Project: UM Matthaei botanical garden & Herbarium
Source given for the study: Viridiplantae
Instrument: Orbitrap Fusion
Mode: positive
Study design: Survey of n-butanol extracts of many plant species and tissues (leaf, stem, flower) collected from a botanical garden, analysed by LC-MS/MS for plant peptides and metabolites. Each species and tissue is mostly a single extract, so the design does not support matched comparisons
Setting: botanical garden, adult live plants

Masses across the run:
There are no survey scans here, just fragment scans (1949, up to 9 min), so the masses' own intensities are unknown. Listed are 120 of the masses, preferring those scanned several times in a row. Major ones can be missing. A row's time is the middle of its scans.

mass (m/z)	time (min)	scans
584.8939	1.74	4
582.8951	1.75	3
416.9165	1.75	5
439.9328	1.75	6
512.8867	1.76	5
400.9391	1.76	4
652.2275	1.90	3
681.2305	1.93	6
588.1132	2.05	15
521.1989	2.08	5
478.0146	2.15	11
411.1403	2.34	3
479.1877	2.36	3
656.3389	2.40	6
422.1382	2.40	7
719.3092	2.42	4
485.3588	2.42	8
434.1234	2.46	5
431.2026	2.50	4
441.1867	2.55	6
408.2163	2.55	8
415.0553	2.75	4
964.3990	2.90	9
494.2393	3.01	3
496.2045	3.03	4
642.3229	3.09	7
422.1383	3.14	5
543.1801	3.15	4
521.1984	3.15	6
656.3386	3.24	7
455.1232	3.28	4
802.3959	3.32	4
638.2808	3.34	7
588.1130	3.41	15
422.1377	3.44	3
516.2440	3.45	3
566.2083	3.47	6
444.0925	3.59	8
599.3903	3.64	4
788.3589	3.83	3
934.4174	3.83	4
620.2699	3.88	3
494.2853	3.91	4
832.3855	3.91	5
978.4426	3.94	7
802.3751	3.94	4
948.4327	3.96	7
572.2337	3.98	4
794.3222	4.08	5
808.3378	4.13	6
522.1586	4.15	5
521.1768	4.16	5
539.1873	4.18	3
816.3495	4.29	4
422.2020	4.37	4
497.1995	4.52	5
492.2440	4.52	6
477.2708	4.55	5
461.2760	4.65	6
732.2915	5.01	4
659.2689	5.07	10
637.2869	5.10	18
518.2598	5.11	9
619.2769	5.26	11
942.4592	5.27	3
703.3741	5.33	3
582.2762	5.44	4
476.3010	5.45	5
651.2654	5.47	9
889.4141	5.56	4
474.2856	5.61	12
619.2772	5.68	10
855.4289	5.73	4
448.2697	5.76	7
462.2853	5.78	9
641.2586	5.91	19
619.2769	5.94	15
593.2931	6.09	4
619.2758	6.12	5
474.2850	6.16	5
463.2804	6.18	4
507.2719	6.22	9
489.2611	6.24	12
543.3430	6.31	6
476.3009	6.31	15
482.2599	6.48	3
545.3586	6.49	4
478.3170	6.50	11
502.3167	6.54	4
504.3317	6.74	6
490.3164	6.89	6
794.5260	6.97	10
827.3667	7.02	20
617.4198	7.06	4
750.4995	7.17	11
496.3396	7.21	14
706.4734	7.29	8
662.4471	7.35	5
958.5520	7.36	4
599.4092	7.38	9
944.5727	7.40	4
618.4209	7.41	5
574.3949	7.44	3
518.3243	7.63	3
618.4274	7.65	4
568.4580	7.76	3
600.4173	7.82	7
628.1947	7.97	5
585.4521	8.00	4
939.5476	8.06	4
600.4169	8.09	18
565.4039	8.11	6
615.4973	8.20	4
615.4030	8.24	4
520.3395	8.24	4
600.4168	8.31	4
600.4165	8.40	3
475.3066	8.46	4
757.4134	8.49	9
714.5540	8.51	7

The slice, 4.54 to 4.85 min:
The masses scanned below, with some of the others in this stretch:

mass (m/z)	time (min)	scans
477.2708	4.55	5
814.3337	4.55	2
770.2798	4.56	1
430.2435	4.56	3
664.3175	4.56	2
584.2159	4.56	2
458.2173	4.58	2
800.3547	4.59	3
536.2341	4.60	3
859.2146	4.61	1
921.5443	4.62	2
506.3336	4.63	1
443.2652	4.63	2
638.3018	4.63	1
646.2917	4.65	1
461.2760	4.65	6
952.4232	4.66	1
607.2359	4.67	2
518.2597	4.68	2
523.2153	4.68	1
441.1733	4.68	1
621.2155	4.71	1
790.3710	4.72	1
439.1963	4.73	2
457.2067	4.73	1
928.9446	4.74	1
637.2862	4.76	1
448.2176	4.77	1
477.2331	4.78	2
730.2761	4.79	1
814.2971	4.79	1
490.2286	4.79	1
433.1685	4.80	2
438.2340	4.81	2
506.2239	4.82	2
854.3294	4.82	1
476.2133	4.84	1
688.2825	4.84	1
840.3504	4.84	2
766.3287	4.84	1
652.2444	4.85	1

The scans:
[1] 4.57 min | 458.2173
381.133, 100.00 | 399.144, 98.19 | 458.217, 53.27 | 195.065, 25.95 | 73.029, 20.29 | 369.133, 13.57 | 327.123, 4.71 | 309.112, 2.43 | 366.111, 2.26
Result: Best ion formula, uncertain: C25H32NO7+. (p = 0.80).
Annotated peaks: m/z 458.217 C25H32NO7+ (precursor) | m/z 399.144 C22H23O7+ | m/z 381.133 C22H21O6+ | m/z 369.133 C21H21O6+ | m/z 327.123 C19H19O5+ | m/z 195.065 C10H11O4+ | m/z 73.029 C3H5O2+
Possible structures for C25H32NO7 [M]+ (probability): COc1cc(C2Oc3c(OC)cc(C=CC(=O)OCC[N+](C)(C)C)cc3C2CO)ccc1O (in silico) (12%) | other (88%)

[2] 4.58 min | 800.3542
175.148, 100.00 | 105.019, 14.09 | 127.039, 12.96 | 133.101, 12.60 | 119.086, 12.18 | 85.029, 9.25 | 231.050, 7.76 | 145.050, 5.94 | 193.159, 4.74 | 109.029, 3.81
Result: Likely formula C34H54O20 ([M+NH4]+, ion C34H58NO20+). (p = 0.93).
Annotated peaks: m/z 231.050 C9H11O7+ | m/z 193.159 C13H21O+ | m/z 175.148 C13H19+ | m/z 145.050 C6H9O4+ | m/z 133.101 C10H13+ | m/z 127.039 C6H7O3+ | m/z 119.086 C9H11+ | m/z 105.019 C3H5O4+ | m/z 85.029 C4H5O2+

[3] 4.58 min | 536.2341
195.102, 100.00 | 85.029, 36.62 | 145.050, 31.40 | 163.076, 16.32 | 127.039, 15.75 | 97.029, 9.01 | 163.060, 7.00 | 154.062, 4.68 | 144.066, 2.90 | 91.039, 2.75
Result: [M+NH4]+ of C23H34O13; a weak lead is C=CCc1cc(OC)c(OC2OC(COC3OC(CO)C(O)C(O)C3O)C(O)C(O)C2O)c(OC)c1 or something close to it. (p = 0.52).
Annotated peaks: m/z 195.102 C11H15O3+ | m/z 163.076 C10H11O2+ | m/z 163.060 C6H11O5+ | m/z 145.050 C6H9O4+ | m/z 127.039 C6H7O3+ | m/z 97.029 C5H5O2+ | m/z 85.029 C4H5O2+
Possible structures for C23H34O13 [M+NH4]+ (probability): C=CCc1cc(OC)c(OC2OC(COC3OC(CO)C(O)C(O)C3O)C(O)C(O)C2O)c(OC)c1 (23%) | other (77%)

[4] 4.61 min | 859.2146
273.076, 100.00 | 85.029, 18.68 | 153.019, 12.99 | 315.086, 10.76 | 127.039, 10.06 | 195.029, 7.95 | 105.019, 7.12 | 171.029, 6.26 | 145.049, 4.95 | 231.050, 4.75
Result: Best ion formula, uncertain: C36H43O24+. (p = 0.89). Class: Flavonoids.
Annotated peaks: m/z 315.086 C17H15O6+ | m/z 273.076 C15H13O5+ | m/z 231.050 C9H11O7+ | m/z 195.029 C9H7O5+ | m/z 171.029 C7H7O5+ | m/z 153.019 C7H5O4+ | m/z 145.049 C6H9O4+ | m/z 127.039 C6H7O3+ | m/z 105.019 C3H5O4+ | m/z 85.029 C4H5O2+

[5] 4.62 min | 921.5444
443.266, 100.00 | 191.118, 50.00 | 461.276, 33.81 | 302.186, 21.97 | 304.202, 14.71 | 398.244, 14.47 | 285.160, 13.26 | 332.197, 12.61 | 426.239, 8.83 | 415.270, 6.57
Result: Ion formula C48H73N8O10+; adduct and structure open. (p = 0.96). Class: Polypeptides. Another ion of the same compound would help confirm this.
Annotated peaks: m/z 426.239 C24H32N3O4+ | m/z 398.244 C23H32N3O3+ | m/z 332.197 C18H26N3O3+ | m/z 304.202 C17H26N3O2+ | m/z 302.186 C17H24N3O2+ | m/z 285.160 C17H21N2O2+ | m/z 191.118 C11H15N2O+

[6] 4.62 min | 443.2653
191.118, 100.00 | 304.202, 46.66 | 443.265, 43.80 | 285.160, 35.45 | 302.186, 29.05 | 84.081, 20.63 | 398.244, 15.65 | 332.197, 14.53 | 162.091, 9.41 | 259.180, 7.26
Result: Ion formula C24H35N4O4+; adduct and structure open. (p = 1.00). Class: Polypeptides.
Annotated peaks: m/z 443.265 C24H35N4O4+ (precursor) | m/z 398.244 C23H32N3O3+ | m/z 332.197 C18H26N3O3+ | m/z 304.202 C17H26N3O2+ | m/z 302.186 C17H24N3O2+ | m/z 285.160 C17H21N2O2+ | m/z 259.180 C16H23N2O+ | m/z 191.118 C11H15N2O+ | m/z 162.091 C10H12NO+ | m/z 84.081 C5H10N+

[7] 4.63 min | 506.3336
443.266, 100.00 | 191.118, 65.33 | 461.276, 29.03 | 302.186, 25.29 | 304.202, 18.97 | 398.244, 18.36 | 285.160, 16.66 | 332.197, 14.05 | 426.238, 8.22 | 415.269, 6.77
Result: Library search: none. No formula scored well. Neutral losses: C2H7N to 461.276.

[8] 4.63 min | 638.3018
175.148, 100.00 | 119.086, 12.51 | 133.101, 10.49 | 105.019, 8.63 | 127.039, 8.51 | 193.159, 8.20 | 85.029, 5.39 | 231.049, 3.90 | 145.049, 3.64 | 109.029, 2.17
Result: Likely formula C28H44O15 ([M+NH4]+, ion C28H48NO15+). (p = 0.98).
Annotated peaks: m/z 193.159 C13H21O+ | m/z 175.148 C13H19+ | m/z 133.101 C10H13+ | m/z 127.039 C6H7O3+ | m/z 119.086 C9H11+ | m/z 105.019 C3H5O4+ | m/z 85.029 C4H5O2+

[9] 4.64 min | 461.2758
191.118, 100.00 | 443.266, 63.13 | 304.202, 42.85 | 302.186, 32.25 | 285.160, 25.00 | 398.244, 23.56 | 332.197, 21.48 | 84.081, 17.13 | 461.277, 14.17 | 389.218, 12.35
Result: [M+H]+ of C24H36N4O5; a weak lead is CCC(C)C1NC(=O)C(N)Cc2cc(ccc2OC)C=CNC(=O)C(C(C)(O)CC)NC1=O or something close to it. (p = 0.52). Class: Polypeptides.
Annotated peaks: m/z 461.277 C24H37N4O5+ (precursor) | m/z 443.266 C24H35N4O4+ | m/z 398.244 C23H32N3O3+ | m/z 389.218 C20H29N4O4+ | m/z 332.197 C18H26N3O3+ | m/z 304.202 C17H26N3O2+ | m/z 302.186 C17H24N3O2+ | m/z 285.160 C17H21N2O2+ | m/z 191.118 C11H15N2O+ | m/z 84.081 C5H10N+
Possible structures for C24H36N4O5 [M+H]+ (probability): CCC(C)C1NC(=O)C(N)Cc2cc(ccc2OC)C=CNC(=O)C(C(C)(O)CC)NC1=O (41%) | other (59%)

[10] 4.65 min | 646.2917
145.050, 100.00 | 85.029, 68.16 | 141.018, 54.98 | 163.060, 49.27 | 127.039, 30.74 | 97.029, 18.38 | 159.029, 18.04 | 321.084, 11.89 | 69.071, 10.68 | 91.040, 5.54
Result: Likely formula C26H44O17 ([M+NH4]+, ion C26H48NO17+). (p = 0.81).
Annotated peaks: m/z 321.084 C15H15NO7+• | m/z 163.060 C6H11O5+ | m/z 159.029 C6H7O5+ | m/z 145.050 C6H9O4+ | m/z 141.018 C6H5O4+ | m/z 127.039 C6H7O3+ | m/z 97.029 C5H5O2+ | m/z 91.040 C3H7O3+ | m/z 85.029 C4H5O2+ | m/z 69.071 C5H9+

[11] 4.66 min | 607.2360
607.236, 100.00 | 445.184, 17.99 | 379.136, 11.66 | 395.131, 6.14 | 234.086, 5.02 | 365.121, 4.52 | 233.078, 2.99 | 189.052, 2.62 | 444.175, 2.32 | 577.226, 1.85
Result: [M+Na]+ of C28H40O13; a weak lead is COc1cc(CCCO)cc(OC)c1OC(CO)Cc1cc(OC)c(OC2OC(CO)C(O)C(O)C2O)c(OC)c1 or something close to it. (p = 0.52). Class: Lignan glycosides.
Annotated peaks: m/z 607.236 C28H40NaO13+ (precursor) | m/z 577.226 C27H38NaO12+ | m/z 445.184 C22H30NaO8+ | m/z 395.131 C17H24NaO9+ | m/z 379.136 C17H24NaO8+ | m/z 365.121 C16H22NaO8+ | m/z 234.086 C11H15NaO4+• | m/z 233.078 C11H14NaO4+ | m/z 189.052 C9H10NaO3+

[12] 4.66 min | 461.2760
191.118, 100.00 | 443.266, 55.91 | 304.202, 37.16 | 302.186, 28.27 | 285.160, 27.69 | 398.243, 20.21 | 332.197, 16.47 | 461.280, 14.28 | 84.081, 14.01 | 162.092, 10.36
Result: [M+H]+ of C24H36N4O5; a weak lead is CCC(C)C1NC(=O)C(N)Cc2cc(ccc2OC)C=CNC(=O)C(C(C)(O)CC)NC1=O or something close to it. (p = 0.52). Class: Polypeptides.
Annotated peaks: m/z 461.280 C24H37N4O5+ (precursor) | m/z 443.266 C24H35N4O4+ | m/z 398.243 C23H32N3O3+ | m/z 332.197 C18H26N3O3+ | m/z 304.202 C17H26N3O2+ | m/z 302.186 C17H24N3O2+ | m/z 285.160 C17H21N2O2+ | m/z 191.118 C11H15N2O+ | m/z 162.092 C10H12NO+ | m/z 84.081 C5H10N+
Possible structures for C24H36N4O5 [M+H]+ (probability): CCC(C)C1NC(=O)C(N)Cc2cc(ccc2OC)C=CNC(=O)C(C(C)(O)CC)NC1=O (41%) | other (59%)

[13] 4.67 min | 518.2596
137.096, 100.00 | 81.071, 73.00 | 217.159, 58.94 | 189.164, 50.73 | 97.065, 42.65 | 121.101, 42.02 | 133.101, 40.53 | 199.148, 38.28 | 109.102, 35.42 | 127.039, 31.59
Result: Likely formula C24H36O11 ([M+NH4]+, ion C24H40NO11+). (p = 1.00).
Annotated peaks: m/z 217.159 C15H21O+ | m/z 199.148 C15H19+ | m/z 189.164 C14H21+ | m/z 137.096 C9H13O+ | m/z 133.101 C10H13+ | m/z 127.039 C6H7O3+ | m/z 121.101 C9H13+ | m/z 109.102 C8H13+ | m/z 97.065 C6H9O+ | m/z 81.071 C6H9+

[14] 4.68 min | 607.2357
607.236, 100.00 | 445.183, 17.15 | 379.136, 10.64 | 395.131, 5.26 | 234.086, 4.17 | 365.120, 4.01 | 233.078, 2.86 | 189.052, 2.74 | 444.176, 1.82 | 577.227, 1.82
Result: [M+Na]+ of C28H40O13; a weak lead is COc1cc(CCCO)cc(OC)c1OC(CO)Cc1cc(OC)c(OC2OC(CO)C(O)C(O)C2O)c(OC)c1 or something close to it. (p = 0.52). Class: Lignan glycosides.
Annotated peaks: m/z 607.236 C28H40NaO13+ (precursor) | m/z 577.227 C27H38NaO12+ | m/z 445.183 C22H30NaO8+ | m/z 444.176 C22H29NaO8+• | m/z 395.131 C17H24NaO9+ | m/z 379.136 C17H24NaO8+ | m/z 365.120 C16H22NaO8+ | m/z 234.086 C11H15NaO4+• | m/z 233.078 C11H14NaO4+ | m/z 189.052 C9H10NaO3+

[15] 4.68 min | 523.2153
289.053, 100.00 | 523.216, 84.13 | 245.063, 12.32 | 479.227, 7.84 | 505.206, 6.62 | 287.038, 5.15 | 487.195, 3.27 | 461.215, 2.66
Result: Appears at about the same time as scan 13, and together they fit one molecule, C24H36O11, as [M+NH4]+ there and [M+Na]+ here. So this ion is probably C24H36NaO11+.
Annotated peaks: m/z 523.216 C24H36NaO11+ (precursor) | m/z 505.206 C24H34NaO10+ | m/z 479.227 C23H36NaO9+ | m/z 289.053 C9H14NaO9+ | m/z 287.038 C9H12NaO9+ | m/z 245.063 C8H14NaO7+

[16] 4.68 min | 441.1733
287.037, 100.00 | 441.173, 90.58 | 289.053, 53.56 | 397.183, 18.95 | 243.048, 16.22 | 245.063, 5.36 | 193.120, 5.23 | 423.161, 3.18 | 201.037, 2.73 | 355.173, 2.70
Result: Likely formula C19H30O10 ([M+Na]+, ion C19H30NaO10+). (p = 0.99).
Annotated peaks: m/z 441.173 C19H30NaO10+ (precursor) | m/z 397.183 C18H30NaO8+ | m/z 289.053 C9H14NaO9+ | m/z 287.037 C9H12NaO9+ | m/z 245.063 C8H14NaO7+ | m/z 243.048 C8H12NaO7+ | m/z 193.120 C10H18NaO2+

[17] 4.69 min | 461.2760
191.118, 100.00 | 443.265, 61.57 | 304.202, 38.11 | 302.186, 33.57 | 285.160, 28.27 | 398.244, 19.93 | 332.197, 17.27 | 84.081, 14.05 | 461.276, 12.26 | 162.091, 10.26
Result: [M+H]+ of C24H36N4O5; a weak lead is CCC(C)C1NC(=O)C(N)Cc2cc(ccc2OC)C=CNC(=O)C(C(C)(O)CC)NC1=O or something close to it. (p = 0.52). Class: Polypeptides.
Annotated peaks: m/z 461.276 C24H37N4O5+ (precursor) | m/z 443.265 C24H35N4O4+ | m/z 398.244 C23H32N3O3+ | m/z 332.197 C18H26N3O3+ | m/z 304.202 C17H26N3O2+ | m/z 302.186 C17H24N3O2+ | m/z 285.160 C17H21N2O2+ | m/z 191.118 C11H15N2O+ | m/z 162.091 C10H12NO+ | m/z 84.081 C5H10N+
Possible structures for C24H36N4O5 [M+H]+ (probability): CCC(C)C1NC(=O)C(N)Cc2cc(ccc2OC)C=CNC(=O)C(C(C)(O)CC)NC1=O (41%) | other (59%)

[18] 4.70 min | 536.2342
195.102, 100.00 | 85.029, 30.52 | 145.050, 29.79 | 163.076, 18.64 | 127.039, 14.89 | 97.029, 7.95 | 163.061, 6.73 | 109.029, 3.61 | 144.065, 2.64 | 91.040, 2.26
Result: [M+NH4]+ of C23H34O13; a weak lead is C=CCc1cc(OC)c(OC2OC(COC3OC(CO)C(O)C(O)C3O)C(O)C(O)C2O)c(OC)c1 or something close to it. (p = 0.52).
Annotated peaks: m/z 195.102 C11H15O3+ | m/z 163.076 C10H11O2+ | m/z 163.061 C6H11O5+ | m/z 145.050 C6H9O4+ | m/z 127.039 C6H7O3+ | m/z 97.029 C5H5O2+ | m/z 85.029 C4H5O2+
Possible structures for C23H34O13 [M+NH4]+ (probability): C=CCc1cc(OC)c(OC2OC(COC3OC(CO)C(O)C(O)C3O)C(O)C(O)C2O)c(OC)c1 (23%) | other (77%)

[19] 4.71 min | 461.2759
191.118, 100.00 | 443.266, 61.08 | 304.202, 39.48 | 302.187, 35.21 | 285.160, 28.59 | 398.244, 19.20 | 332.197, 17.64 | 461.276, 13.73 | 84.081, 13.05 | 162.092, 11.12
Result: [M+H]+ of C24H36N4O5; a weak lead is CCC(C)C1NC(=O)C(N)Cc2cc(ccc2OC)C=CNC(=O)C(C(C)(O)CC)NC1=O or something close to it. (p = 0.52). Class: Polypeptides.
Annotated peaks: m/z 461.276 C24H37N4O5+ (precursor) | m/z 443.266 C24H35N4O4+ | m/z 398.244 C23H32N3O3+ | m/z 332.197 C18H26N3O3+ | m/z 304.202 C17H26N3O2+ | m/z 302.187 C17H24N3O2+ | m/z 285.160 C17H21N2O2+ | m/z 191.118 C11H15N2O+ | m/z 162.092 C10H12NO+ | m/z 84.081 C5H10N+
Possible structures for C24H36N4O5 [M+H]+ (probability): CCC(C)C1NC(=O)C(N)Cc2cc(ccc2OC)C=CNC(=O)C(C(C)(O)CC)NC1=O (41%) | other (59%)

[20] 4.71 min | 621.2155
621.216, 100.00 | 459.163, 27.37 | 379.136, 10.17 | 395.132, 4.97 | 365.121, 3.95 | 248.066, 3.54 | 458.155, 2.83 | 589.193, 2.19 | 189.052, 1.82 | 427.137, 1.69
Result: Likely formula C28H38O14 ([M+Na]+, ion C28H38NaO14+). (p = 0.99). Class: Lignan glycosides.
Annotated peaks: m/z 621.216 C28H38NaO14+ (precursor) | m/z 459.163 C22H28NaO9+ | m/z 458.155 C22H27NaO9+• | m/z 427.137 C21H24NaO8+ | m/z 395.132 C17H24NaO9+ | m/z 379.136 C17H24NaO8+ | m/z 365.121 C16H22NaO8+ | m/z 248.066 C11H13NaO5+• | m/z 189.052 C9H10NaO3+

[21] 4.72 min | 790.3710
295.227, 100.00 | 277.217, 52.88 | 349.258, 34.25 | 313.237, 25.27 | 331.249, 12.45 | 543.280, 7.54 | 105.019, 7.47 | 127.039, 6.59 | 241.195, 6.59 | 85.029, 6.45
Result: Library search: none. No formula scored well. Fragments with one fitting formula: 127.039 C6H7O3+, 105.019 C3H5O4+.

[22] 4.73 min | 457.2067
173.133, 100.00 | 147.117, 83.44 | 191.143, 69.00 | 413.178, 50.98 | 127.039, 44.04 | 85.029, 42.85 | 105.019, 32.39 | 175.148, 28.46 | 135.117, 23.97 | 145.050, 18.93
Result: Ion formula C22H33O10+; adduct and structure open. (p = 0.94).
Annotated peaks: m/z 191.143 C13H19O+ | m/z 175.148 C13H19+ | m/z 173.133 C13H17+ | m/z 147.117 C11H15+ | m/z 145.050 C6H9O4+ | m/z 135.117 C10H15+ | m/z 127.039 C6H7O3+ | m/z 105.019 C3H5O4+ | m/z 85.029 C4H5O2+

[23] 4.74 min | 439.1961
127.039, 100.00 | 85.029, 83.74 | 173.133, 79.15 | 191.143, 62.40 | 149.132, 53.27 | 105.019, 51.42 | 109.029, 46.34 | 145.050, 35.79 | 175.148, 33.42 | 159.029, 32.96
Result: Ion formula C22H31O9+; adduct and structure open. (p = 0.99).
Annotated peaks: m/z 191.143 C13H19O+ | m/z 175.148 C13H19+ | m/z 173.133 C13H17+ | m/z 159.029 C6H7O5+ | m/z 149.132 C11H17+ | m/z 145.050 C6H9O4+ | m/z 127.039 C6H7O3+ | m/z 109.029 C6H5O2+ | m/z 105.019 C3H5O4+ | m/z 85.029 C4H5O2+

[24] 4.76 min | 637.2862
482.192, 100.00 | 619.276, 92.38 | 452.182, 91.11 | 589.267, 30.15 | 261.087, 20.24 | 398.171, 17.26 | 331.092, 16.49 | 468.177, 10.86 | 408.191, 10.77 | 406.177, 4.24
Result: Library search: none. Formula candidates: C33H41N4O9+ 0.18. Neutral losses: H2O to 619.276.

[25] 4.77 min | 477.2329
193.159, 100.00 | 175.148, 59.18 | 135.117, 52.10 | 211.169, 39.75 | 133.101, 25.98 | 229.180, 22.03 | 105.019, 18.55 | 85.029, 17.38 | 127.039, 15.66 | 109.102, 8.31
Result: Level 3: related to the [M+H]+ ion of 2-Cyclohexen-1-one, 3,5,5-trimethyl-4-[3-[(6-O-beta-D-xylopyranosyl-beta-D-glucopyranosyl)oxy]butyl]-, CC1=C(CCC(C)OC2OC(COC3OCC(O)C(O)C3O)C(O)C(O)C2O)C(C)(C)CC(=O)C1, with -C2H4 (-28.0313 Da). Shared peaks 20, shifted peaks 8. Ion C22H37O11+, neutral C22H36O11. The formula is firmer than the structure.
Annotated peaks: m/z 211.169 C13H23O2+ | m/z 193.159 C13H21O+ | m/z 175.148 C13H19+ | m/z 135.117 C10H15+ | m/z 133.101 C10H13+ | m/z 109.102 C8H13+ | m/z 85.029 C4H5O2+

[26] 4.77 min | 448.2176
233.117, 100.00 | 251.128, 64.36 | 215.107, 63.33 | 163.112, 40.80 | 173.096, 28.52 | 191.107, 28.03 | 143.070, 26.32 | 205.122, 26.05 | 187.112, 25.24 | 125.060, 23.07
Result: Likely formula C20H30O10 ([M+NH4]+, ion C20H34NO10+). (p = 0.98).
Annotated peaks: m/z 251.128 C14H19O4+ | m/z 233.117 C14H17O3+ | m/z 215.107 C14H15O2+ | m/z 205.122 C13H17O2+ | m/z 191.107 C12H15O2+ | m/z 187.112 C13H15O+ | m/z 173.096 C12H13O+ | m/z 163.112 C11H15O+ | m/z 143.070 C7H11O3+ | m/z 125.060 C7H9O2+
Possible structures for C20H30O10 [M+NH4]+ (probability): CC(C=CC(=O)O)=CC=CCC(OC1OC(CO)C(O)C(O)C1O)C(C)CC(=O)O (41%) | other (59%)

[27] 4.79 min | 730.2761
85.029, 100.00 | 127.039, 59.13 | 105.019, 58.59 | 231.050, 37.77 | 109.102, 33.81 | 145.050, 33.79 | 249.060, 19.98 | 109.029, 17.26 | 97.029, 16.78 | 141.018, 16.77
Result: Likely formula C29H44O20 ([M+NH4]+, ion C29H48NO20+). (p = 0.79).
Annotated peaks: m/z 249.060 C9H13O8+ | m/z 231.050 C9H11O7+ | m/z 145.050 C6H9O4+ | m/z 141.018 C6H5O4+ | m/z 127.039 C6H7O3+ | m/z 109.102 C8H13+ | m/z 109.029 C6H5O2+ | m/z 105.019 C3H5O4+ | m/z 97.029 C5H5O2+ | m/z 85.029 C4H5O2+

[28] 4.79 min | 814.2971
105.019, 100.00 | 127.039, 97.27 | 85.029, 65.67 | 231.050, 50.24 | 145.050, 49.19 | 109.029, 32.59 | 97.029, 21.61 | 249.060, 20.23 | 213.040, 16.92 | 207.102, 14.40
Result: Best ion formula, uncertain: C33H52NO22+. (p = 0.51).
Annotated peaks: m/z 249.060 C9H13O8+ | m/z 231.050 C9H11O7+ | m/z 213.040 C9H9O6+ | m/z 207.102 C12H15O3+ | m/z 145.050 C6H9O4+ | m/z 127.039 C6H7O3+ | m/z 109.029 C6H5O2+ | m/z 105.019 C3H5O4+ | m/z 97.029 C5H5O2+ | m/z 85.029 C4H5O2+

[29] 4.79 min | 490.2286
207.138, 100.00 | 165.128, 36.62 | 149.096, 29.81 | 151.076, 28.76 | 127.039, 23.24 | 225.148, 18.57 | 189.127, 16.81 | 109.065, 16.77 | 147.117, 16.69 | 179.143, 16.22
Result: Likely formula C22H32O11 ([M+NH4]+, ion C22H36NO11+). (p = 0.98).
Annotated peaks: m/z 225.148 C13H21O3+ | m/z 207.138 C13H19O2+ | m/z 189.127 C13H17O+ | m/z 179.143 C12H19O+ | m/z 165.128 C11H17O+ | m/z 151.076 C9H11O2+ | m/z 149.096 C10H13O+ | m/z 147.117 C11H15+ | m/z 127.039 C6H7O3+ | m/z 109.065 C7H9O+

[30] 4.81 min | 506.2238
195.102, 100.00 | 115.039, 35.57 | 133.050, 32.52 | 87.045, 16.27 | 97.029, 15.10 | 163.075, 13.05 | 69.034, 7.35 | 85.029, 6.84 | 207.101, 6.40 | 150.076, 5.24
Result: Likely formula C22H32O12 ([M+NH4]+, ion C22H36NO12+). (p = 0.98). Class: Organooxygen compounds.
Annotated peaks: m/z 207.101 C12H15O3+ | m/z 195.102 C11H15O3+ | m/z 163.075 C10H11O2+ | m/z 150.076 C5H12NO4+ | m/z 133.050 C5H9O4+ | m/z 115.039 C5H7O3+ | m/z 97.029 C5H5O2+ | m/z 87.045 C4H7O2+ | m/z 85.029 C4H5O2+ | m/z 69.034 C4H5O+
Possible structures for C22H32O12 [M+NH4]+ (probability): C=CCc1cc(OC)c(OC2OC(COC3OCC(O)(CO)C3O)C(O)C(O)C2O)c(OC)c1 (in silico) (19%) | other (81%)

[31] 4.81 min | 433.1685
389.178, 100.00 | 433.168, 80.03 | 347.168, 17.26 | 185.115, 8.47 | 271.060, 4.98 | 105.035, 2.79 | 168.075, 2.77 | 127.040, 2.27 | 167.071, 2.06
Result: Likely formula C17H30O11 ([M+Na]+, ion C17H30NaO11+). (p = 0.96).
Annotated peaks: m/z 433.168 C17H30NaO11+ (precursor) | m/z 389.178 C16H30NaO9+ | m/z 347.168 C14H28NaO8+ | m/z 185.115 C8H18NaO3+

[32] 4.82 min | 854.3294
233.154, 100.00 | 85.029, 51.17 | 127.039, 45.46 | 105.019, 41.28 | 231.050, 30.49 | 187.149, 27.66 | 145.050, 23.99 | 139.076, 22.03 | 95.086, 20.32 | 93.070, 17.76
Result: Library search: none. No formula scored well. Fragments with one fitting formula: 145.050 C6H9O4+, 139.076 C8H11O2+, 127.039 C6H7O3+, 105.019 C3H5O4+, 95.086 C7H11+, 93.070 C7H9+, 85.029 C4H5O2+.

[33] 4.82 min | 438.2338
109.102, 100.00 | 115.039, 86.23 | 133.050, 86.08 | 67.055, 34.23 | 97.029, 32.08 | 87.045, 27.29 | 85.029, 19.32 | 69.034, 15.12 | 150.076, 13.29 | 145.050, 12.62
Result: Likely formula C19H32O10 ([M+NH4]+, ion C19H36NO10+). (p = 0.98). Class: Fatty Acyls.
Annotated peaks: m/z 150.076 C5H12NO4+ | m/z 145.050 C6H9O4+ | m/z 133.050 C5H9O4+ | m/z 115.039 C5H7O3+ | m/z 109.102 C8H13+ | m/z 97.029 C5H5O2+ | m/z 87.045 C4H7O2+ | m/z 85.029 C4H5O2+ | m/z 69.034 C4H5O+ | m/z 67.055 C5H7+
Possible structures for C19H32O10 [M+NH4]+ (probability): C=CC(CCC=CC)OC1OC(COC2OCC(O)C(O)C2O)C(O)C(O)C1O (in silico) (13%) | other (87%)

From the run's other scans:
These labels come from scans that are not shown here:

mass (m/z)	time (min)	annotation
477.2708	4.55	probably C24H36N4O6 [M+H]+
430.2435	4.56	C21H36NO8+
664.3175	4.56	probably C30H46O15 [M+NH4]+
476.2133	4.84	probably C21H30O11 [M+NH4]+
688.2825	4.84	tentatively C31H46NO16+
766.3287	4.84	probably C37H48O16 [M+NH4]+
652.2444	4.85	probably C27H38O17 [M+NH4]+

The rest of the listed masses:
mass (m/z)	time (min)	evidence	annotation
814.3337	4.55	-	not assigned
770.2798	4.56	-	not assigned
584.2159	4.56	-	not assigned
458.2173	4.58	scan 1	tentatively C25H32NO7+
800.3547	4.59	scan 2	probably C34H54O20 [M+NH4]+
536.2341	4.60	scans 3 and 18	tentatively C=CCc1cc(OC)c(OC2OC(COC3OC(CO)C(O)C(O)C3O)C(O)C(O)C2O)c(OC)c1 or an isomer, C23H34O13 [M+NH4]+
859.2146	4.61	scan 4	tentatively C36H43O24+
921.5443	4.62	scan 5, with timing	probably [2M+H]+ of the molecule that gives 461.2760 (C24H36N4O5)
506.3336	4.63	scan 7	not assigned
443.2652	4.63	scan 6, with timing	probably [M+H-H2O]+ of the molecule that gives 461.2760 (C24H36N4O5)
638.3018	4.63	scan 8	probably C28H44O15 [M+NH4]+
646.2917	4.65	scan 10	probably C26H44O17 [M+NH4]+
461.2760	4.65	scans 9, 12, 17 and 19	tentatively CCC(C)C1NC(=O)C(N)Cc2cc(ccc2OC)C=CNC(=O)C(C(C)(O)CC)NC1=O or an isomer, C24H36N4O5 [M+H]+
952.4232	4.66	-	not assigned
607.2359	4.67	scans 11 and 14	tentatively COc1cc(CCCO)cc(OC)c1OC(CO)Cc1cc(OC)c(OC2OC(CO)C(O)C(O)C2O)c(OC)c1 or an isomer, C28H40O13 [M+Na]+
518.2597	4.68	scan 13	probably C24H36O11 [M+NH4]+
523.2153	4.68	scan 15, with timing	probably [M+Na]+ of the molecule that gives 518.2597 (C24H36O11)
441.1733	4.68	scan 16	probably C19H30O10 [M+Na]+
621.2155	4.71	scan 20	probably C28H38O14 [M+Na]+
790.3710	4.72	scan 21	not assigned
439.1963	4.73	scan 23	C22H31O9+
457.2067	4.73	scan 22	C22H33O10+
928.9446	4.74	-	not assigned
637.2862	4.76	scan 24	not assigned
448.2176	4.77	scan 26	probably C20H30O10 [M+NH4]+
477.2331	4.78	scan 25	probably C22H36O11 [M+H]+
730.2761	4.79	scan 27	probably C29H44O20 [M+NH4]+
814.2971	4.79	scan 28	tentatively C33H52NO22+
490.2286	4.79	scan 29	probably C22H32O11 [M+NH4]+
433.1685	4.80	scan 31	probably C17H30O11 [M+Na]+
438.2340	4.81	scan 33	probably C19H32O10 [M+NH4]+
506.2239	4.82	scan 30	probably C22H32O12 [M+NH4]+
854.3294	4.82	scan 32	not assigned
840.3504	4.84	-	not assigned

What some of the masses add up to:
- At 4.65 min, 3 masses probably come from one molecule, tentatively CCC(C)C1NC(=O)C(N)Cc2cc(ccc2OC)C=CNC(=O)C(C(C)(O)CC)NC1=O or an isomer (C24H36N4O5): 461.2760 [M+H]+, 443.2652 [M+H-H2O]+ and 921.5443 [2M+H]+.
- At 4.68 min, 2 masses probably come from one molecule, C24H36O11: 518.2597 [M+NH4]+ and 523.2153 [M+Na]+.